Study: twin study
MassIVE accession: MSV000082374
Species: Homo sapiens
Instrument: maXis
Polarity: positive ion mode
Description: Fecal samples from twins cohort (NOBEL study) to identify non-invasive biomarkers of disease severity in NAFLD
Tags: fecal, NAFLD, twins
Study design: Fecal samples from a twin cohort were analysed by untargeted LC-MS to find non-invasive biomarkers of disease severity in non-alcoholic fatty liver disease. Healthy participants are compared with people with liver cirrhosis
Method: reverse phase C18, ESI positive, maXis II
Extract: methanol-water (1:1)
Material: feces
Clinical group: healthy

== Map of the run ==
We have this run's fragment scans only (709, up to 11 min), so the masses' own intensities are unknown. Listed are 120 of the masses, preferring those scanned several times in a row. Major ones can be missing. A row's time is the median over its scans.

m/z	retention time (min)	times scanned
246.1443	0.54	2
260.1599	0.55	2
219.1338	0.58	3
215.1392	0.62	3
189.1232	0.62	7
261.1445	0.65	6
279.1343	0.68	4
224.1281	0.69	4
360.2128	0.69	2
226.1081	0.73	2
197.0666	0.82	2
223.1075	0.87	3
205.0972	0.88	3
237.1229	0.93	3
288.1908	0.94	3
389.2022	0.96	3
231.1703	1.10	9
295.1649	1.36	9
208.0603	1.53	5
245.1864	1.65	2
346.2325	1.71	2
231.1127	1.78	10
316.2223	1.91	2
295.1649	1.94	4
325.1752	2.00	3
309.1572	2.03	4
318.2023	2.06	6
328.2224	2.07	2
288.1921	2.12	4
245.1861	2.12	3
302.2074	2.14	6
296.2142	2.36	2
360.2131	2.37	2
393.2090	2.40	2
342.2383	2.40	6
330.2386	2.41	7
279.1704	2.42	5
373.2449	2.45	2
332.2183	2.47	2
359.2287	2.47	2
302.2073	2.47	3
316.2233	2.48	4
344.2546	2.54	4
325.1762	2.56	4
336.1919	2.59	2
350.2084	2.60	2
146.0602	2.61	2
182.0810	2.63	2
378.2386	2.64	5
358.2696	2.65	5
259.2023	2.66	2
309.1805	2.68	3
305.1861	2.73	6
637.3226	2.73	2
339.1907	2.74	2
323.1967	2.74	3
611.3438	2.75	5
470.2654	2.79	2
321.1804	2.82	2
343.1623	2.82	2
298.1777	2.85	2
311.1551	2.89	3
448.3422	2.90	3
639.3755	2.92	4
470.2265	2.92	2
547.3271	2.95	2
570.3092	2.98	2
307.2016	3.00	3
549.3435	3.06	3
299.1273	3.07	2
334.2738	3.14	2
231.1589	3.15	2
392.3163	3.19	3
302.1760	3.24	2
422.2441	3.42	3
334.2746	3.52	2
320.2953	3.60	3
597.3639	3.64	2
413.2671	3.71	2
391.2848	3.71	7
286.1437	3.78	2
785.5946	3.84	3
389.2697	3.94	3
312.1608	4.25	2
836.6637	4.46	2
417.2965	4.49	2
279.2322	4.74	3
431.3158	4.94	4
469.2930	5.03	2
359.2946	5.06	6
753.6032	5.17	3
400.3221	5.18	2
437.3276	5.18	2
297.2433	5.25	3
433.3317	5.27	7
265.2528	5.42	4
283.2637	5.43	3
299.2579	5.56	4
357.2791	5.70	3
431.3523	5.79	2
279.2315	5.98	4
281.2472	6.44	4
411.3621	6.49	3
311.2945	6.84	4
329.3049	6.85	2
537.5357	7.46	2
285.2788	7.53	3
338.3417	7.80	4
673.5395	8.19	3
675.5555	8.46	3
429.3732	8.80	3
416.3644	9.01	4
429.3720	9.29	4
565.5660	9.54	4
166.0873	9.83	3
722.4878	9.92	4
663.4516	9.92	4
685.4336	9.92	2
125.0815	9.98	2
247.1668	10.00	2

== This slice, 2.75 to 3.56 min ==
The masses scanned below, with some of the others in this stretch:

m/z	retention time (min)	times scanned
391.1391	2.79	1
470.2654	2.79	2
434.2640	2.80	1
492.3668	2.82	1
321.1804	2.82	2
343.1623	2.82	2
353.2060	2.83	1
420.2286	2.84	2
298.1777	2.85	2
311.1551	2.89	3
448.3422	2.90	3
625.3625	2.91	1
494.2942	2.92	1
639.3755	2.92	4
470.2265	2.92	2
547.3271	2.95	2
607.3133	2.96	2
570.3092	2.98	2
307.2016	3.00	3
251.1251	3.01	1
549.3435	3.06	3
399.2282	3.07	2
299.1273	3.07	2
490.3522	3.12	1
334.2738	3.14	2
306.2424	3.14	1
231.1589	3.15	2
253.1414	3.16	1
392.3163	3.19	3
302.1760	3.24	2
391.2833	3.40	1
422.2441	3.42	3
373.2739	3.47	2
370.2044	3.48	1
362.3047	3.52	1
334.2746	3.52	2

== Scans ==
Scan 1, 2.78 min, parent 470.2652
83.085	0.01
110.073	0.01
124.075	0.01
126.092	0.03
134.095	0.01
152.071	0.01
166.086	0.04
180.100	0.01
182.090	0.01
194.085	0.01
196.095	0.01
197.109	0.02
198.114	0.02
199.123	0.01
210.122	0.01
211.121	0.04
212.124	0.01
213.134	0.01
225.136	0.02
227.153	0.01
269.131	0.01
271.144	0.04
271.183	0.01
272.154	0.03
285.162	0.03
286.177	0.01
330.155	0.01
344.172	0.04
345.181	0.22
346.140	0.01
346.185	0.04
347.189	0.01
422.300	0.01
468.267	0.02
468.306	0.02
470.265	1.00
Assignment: Ion formula probably C26H36N3O5+. May be an in-source fragment. Estimated probability 0.73.
Fragment ions: 470.265 = C26H36N3O5+ precursor; 345.181 = C19H25N2O4+; 344.172 = C19H24N2O4+•; 271.144 = C16H19N2O2+; 199.123 = C13H15N2+; 166.086 = C9H12NO2+; 126.092 = C7H12NO+; 124.075 = C7H10NO+; 83.085 = C6H11+

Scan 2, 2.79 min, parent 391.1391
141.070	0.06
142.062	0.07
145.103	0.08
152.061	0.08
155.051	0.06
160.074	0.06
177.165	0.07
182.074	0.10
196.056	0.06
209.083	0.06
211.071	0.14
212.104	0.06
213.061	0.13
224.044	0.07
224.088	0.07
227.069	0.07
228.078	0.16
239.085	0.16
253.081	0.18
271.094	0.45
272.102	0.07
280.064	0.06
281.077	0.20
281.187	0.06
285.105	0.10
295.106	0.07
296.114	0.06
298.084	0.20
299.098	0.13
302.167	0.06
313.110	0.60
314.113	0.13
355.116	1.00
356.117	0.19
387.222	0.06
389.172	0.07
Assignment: Ion formula probably C20H23O8+. A better scan would help confirm this.

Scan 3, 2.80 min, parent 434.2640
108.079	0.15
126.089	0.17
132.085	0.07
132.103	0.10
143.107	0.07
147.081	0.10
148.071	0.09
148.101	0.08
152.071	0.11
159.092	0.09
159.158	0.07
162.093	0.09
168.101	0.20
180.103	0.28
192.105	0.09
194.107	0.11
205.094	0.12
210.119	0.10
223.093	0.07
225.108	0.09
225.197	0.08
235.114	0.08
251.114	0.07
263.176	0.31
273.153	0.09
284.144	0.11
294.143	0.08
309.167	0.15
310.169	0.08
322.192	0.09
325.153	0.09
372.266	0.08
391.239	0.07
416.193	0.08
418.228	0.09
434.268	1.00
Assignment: Low-mass fragments fit 159.092 C10H11N2+, 152.071 C8H10NO2+, 143.107 C8H15O2+. Commonly read as 159.092 (tryptophan immonium), though other structures fit.

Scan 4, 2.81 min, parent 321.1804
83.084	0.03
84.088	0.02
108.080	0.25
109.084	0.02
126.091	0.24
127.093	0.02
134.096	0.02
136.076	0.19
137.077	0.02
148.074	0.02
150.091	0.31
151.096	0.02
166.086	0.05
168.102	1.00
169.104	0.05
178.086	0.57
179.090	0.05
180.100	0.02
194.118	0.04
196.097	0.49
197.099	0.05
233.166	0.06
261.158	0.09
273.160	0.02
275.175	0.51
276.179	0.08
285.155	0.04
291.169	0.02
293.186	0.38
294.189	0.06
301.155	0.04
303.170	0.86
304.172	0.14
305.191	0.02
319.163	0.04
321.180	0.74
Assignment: Ion C17H25N2O4+, likely [M+H]+ of C17H24N2O4; structure open. Estimated probability 0.90.
Fragment ions: 321.180 = C17H25N2O4+ precursor; 303.170 = C17H23N2O3+ loss of H2O; 293.186 = C16H25N2O3+ loss of CO; 275.175 = C16H23N2O2+ loss of CH2O2; 196.097 = C10H14NO3+; 178.086 = C10H12NO2+; 168.102 = C9H14NO2+; 166.086 = C9H12NO2+; 150.091 = C9H12NO+; 136.076 = C8H10NO+; 126.091 = C7H12NO+; 108.080 = C7H10N+

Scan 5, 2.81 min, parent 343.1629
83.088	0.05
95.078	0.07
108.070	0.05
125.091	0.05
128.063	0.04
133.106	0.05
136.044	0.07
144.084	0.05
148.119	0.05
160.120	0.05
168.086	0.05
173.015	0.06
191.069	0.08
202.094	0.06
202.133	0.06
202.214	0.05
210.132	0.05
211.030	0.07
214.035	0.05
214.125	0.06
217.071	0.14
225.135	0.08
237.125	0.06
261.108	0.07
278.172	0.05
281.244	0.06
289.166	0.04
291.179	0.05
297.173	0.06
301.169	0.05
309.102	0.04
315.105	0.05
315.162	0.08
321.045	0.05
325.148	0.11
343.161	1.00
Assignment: Comes out with scan 4, and the two masses fit one molecule, C17H24N2O4, as [M+H]+ there and [M+Na]+ here. That would make the ion C17H24N2NaO4+.

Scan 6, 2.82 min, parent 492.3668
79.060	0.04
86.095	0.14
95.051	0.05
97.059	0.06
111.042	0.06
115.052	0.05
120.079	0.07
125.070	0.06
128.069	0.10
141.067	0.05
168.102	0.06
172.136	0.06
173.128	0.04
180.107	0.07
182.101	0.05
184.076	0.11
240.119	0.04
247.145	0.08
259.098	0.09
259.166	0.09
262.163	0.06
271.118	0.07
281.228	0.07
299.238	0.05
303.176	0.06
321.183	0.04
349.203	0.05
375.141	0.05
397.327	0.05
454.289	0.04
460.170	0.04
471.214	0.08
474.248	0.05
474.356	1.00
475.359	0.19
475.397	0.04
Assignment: The ion is C29H50NO5+. A better scan would help confirm this. Estimated probability 0.94.
Fragment ions: 474.356 = C29H48NO4+ loss of H2O; 299.238 = C21H31O+; 184.076 = C12H10NO+; 168.102 = C9H14NO2+; 86.095 = C5H12N+

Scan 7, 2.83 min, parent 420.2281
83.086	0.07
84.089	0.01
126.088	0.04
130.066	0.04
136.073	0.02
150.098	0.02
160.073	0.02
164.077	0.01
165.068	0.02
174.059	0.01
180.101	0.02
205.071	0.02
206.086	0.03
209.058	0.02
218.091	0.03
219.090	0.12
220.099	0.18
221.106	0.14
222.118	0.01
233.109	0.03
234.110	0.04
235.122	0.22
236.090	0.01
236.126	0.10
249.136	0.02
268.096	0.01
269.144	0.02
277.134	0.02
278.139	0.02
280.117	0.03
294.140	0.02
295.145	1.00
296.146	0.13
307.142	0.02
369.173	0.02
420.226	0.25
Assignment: Ion formula probably C25H30N3O3+. Estimated probability 0.66.
Fragment ions: 420.226 = C25H30N3O3+ precursor; 295.145 = C18H19N2O2+; 235.122 = C16H15N2+; 221.106 = C15H13N2+; 220.099 = C15H12N2+•; 219.090 = C15H11N2+; 130.066 = C9H8N+; 83.086 = C6H11+

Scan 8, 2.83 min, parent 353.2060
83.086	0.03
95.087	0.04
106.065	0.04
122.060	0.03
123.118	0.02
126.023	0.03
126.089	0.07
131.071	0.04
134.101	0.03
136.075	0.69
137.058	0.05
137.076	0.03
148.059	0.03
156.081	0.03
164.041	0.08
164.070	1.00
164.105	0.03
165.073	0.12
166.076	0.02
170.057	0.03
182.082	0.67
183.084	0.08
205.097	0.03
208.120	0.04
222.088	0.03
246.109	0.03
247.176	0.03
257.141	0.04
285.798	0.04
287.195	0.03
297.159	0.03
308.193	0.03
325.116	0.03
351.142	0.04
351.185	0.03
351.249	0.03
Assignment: Ion formula probably C18H29N2O5+. Estimated probability 0.71.
Fragment ions: 182.082 = C9H12NO3+; 164.070 = C9H10NO2+; 136.075 = C8H10NO+

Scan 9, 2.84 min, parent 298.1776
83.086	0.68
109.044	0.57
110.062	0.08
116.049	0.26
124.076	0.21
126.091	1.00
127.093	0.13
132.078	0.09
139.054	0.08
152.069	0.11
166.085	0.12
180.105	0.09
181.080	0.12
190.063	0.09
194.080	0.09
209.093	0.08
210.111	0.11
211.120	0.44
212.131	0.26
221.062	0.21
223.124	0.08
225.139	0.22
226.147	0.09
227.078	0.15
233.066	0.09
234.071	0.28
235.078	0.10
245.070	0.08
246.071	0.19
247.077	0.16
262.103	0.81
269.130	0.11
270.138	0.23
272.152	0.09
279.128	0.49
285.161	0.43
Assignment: Low-mass fragments fit 116.049 C8H6N+, 83.086 C6H11+.

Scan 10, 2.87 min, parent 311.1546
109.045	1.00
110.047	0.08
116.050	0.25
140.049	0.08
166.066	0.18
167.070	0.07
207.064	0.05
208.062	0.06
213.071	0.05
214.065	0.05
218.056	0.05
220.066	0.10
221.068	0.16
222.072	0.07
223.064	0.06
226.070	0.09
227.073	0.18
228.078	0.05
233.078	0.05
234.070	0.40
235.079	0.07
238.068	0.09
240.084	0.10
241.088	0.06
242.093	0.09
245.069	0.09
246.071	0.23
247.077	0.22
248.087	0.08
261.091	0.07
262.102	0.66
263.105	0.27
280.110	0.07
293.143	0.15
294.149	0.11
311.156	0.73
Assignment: Tentatively N-desmethyl-citalopram, CNCCCC1(c2ccc(F)cc2)OCc2cc(C#N)ccc21 (C19H19FN2O, [M+H]+). Estimated probability 0.54. Class: Benzene and substituted derivatives.
Fragment ions: 311.156 = C19H20FN2O+ precursor; 262.102 = C18H13FN+; 248.087 = C17H11FN+; 234.070 = C16H9FN+; 227.073 = C14H10FNO+•; 214.065 = C13H9FNO+ loss of C6H11N; 213.071 = C14H10FO+ loss of C5H10N2; 166.066 = C9H9FNO+; 140.049 = C10H6N+; 109.045 = C7H6F+
Possible structures for C19H19FN2O [M+H]+ (probability): N-desmethyl-citalopram, CNCCCC1(c2ccc(F)cc2)OCc2cc(C#N)ccc21, p=54%; [C-]#[N+]c1ccc2c(c1)COC2(CCCNC)c1ccc(F)cc1, p=9%; CNCCCC1OC(c2ccc(F)cc2)c2ccc(C#N)cc21, p=4%; other, p=33%

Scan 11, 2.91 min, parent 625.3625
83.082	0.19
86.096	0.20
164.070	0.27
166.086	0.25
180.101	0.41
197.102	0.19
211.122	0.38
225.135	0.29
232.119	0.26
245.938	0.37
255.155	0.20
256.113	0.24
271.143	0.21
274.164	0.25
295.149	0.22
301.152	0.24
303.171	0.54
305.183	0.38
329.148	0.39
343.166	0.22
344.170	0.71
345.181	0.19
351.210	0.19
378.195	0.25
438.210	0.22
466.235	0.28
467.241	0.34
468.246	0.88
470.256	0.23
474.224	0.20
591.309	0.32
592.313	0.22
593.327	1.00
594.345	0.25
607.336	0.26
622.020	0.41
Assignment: Ion C34H49N4O7+, likely [M+H]+ of C34H48N4O7; structure open. A better scan would help confirm this. Estimated probability 0.72.
Fragment ions: 592.313 = C34H44N2O7+•; 474.224 = C24H32N3O7+; 466.235 = C31H32NO3+; 438.210 = C20H30N4O7+•; 345.181 = C19H25N2O4+; 344.170 = C16H26NO7+; 343.166 = C19H23N2O4+; 329.148 = C18H21N2O4+; 303.171 = C17H23N2O3+; 301.152 = C14H23NO6+•; 295.149 = C11H23N2O7+; 274.164 = C13H24NO5+; 271.143 = C16H19N2O2+; 256.113 = C7H18N3O7+; 255.155 = C9H23N2O6+; 225.135 = C12H19NO3+•; 211.122 = C14H15N2+; 180.101 = C10H14NO2+; 166.086 = C9H12NO2+; 164.070 = C9H10NO2+; 86.096 = C5H12N+

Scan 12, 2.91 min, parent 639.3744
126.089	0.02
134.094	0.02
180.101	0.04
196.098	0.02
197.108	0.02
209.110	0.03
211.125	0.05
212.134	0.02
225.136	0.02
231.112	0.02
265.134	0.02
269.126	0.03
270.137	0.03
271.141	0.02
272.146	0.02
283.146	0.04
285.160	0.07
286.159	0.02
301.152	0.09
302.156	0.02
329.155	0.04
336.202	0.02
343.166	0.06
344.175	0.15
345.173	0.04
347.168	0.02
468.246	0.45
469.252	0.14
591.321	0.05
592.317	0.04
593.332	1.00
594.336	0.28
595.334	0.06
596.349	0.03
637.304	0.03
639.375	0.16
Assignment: Ion C35H51N4O7+, likely [M+H]+ of C35H50N4O7; structure open. Estimated probability 0.87. Class: Tetrapyrroles and derivatives. A better scan would help confirm this.
Fragment ions: 639.375 = C35H51N4O7+ precursor; 593.332 = C33H45N4O6+ loss of C2H6O; 344.175 = C22H22N3O+; 329.155 = C23H21O2+; 285.160 = C17H21N2O2+; 180.101 = C10H14NO2+

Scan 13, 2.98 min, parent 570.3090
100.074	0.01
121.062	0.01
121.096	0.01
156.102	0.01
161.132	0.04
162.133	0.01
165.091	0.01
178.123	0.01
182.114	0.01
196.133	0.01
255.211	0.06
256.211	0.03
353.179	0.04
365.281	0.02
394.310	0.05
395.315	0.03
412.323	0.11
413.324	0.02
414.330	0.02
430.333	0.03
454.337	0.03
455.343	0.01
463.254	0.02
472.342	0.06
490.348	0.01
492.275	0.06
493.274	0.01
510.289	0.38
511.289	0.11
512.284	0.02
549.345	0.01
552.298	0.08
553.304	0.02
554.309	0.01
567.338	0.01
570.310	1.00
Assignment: Ion C29H48NO8S+, likely [M+H]+ of C29H47NO8S; structure open. Estimated probability 0.91. Class: Steroids and steroid derivatives.
Fragment ions: 570.310 = C29H48NO8S+ precursor; 552.298 = C29H46NO7S+ loss of H2O; 510.289 = C27H44NO6S+ loss of C2H4O2; 472.342 = C29H46NO4+ loss of H2O4S; 395.315 = C24H43O4+; 394.310 = C27H40NO+; 353.179 = C19H29O4S+; 255.211 = C19H27+; 161.132 = C12H17+

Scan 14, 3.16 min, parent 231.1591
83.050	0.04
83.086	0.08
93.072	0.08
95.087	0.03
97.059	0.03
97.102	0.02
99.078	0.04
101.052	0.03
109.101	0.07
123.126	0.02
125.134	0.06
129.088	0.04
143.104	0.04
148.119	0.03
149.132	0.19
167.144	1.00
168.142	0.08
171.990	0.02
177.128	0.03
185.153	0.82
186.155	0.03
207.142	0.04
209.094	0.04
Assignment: Ion C12H23O4+, likely [M+H]+ of C12H22O4; structure open. Estimated probability 0.97.
Fragment ions: 185.153 = C11H21O2+ loss of CH2O2; 167.144 = C11H19O+ loss of CH2O2 + H2O; 149.132 = C11H17+; 109.101 = C8H13+; 83.086 = C6H11+

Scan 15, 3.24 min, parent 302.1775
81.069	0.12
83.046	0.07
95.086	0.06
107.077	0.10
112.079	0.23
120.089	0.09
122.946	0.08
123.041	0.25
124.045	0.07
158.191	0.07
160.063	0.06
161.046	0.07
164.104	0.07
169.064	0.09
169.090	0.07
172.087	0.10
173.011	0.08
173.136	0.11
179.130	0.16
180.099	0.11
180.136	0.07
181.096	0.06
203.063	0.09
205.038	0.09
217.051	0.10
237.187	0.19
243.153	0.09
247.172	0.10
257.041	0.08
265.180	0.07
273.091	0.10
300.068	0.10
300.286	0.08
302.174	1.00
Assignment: Low-mass fragments fit 95.086 C7H11+, 81.069 C6H9+.

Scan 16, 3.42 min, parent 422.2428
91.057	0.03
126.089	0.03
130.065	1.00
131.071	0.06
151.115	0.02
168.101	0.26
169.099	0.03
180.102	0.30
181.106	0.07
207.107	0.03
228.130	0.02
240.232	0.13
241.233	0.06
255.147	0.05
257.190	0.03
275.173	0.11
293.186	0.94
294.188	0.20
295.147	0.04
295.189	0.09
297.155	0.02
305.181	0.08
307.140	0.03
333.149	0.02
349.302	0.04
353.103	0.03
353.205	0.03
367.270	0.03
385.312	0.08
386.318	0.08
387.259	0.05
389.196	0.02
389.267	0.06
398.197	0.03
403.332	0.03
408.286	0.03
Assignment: Ion C25H32N3O3+, likely [M+H]+ of C25H31N3O3; structure open. Estimated probability 0.92.
Fragment ions: 293.186 = C16H25N2O3+; 180.102 = C10H14NO2+; 168.101 = C9H14NO2+; 130.065 = C9H8N+

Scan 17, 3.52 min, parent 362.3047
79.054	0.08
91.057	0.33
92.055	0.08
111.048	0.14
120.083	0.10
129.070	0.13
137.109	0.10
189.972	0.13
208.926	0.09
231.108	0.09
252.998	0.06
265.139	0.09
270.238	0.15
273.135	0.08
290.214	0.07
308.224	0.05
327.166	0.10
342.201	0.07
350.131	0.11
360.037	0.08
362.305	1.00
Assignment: The ion is C23H40NO2+. A better scan would help confirm this.

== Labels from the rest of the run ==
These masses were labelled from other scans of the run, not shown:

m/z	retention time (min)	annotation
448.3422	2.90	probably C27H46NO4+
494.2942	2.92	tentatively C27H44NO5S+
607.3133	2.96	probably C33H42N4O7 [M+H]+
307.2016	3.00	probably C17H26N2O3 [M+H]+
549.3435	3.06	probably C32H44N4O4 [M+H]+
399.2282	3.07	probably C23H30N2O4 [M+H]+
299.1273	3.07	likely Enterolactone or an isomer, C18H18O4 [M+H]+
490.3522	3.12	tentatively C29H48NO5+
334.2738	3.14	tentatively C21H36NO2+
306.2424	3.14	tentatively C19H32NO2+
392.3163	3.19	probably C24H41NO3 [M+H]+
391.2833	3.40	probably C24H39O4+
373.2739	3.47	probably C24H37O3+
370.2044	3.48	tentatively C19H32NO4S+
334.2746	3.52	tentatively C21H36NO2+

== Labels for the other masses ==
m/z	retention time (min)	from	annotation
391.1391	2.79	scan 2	tentatively C20H23O8+
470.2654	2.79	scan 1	tentatively C26H36N3O5+
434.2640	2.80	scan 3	unknown
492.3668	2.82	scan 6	probably C29H50NO5+
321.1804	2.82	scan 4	probably C17H24N2O4 [M+H]+
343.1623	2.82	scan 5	tentatively C17H24N2NaO4+
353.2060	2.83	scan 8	tentatively C18H29N2O5+
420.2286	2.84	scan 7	tentatively C25H30N3O3+
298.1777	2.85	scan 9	unknown
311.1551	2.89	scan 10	tentatively N-desmethyl-citalopram, C19H19FN2O [M+H]+
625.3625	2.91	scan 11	probably C34H48N4O7 [M+H]+
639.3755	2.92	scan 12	probably C35H50N4O7 [M+H]+
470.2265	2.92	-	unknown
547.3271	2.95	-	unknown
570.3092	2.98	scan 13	probably C29H47NO8S [M+H]+
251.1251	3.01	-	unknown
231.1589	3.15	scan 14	probably C12H22O4 [M+H]+
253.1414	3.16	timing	probably [M+Na]+ of the molecule that gives 231.1589 (C12H22O4)
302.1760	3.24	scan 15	unknown
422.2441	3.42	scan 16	probably C25H31N3O3 [M+H]+
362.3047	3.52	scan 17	probably C23H40NO2+

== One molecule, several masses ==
- At 3.15 min, 2 masses probably come from one molecule, C12H22O4: 231.1589 [M+H]+ and 253.1414 [M+Na]+.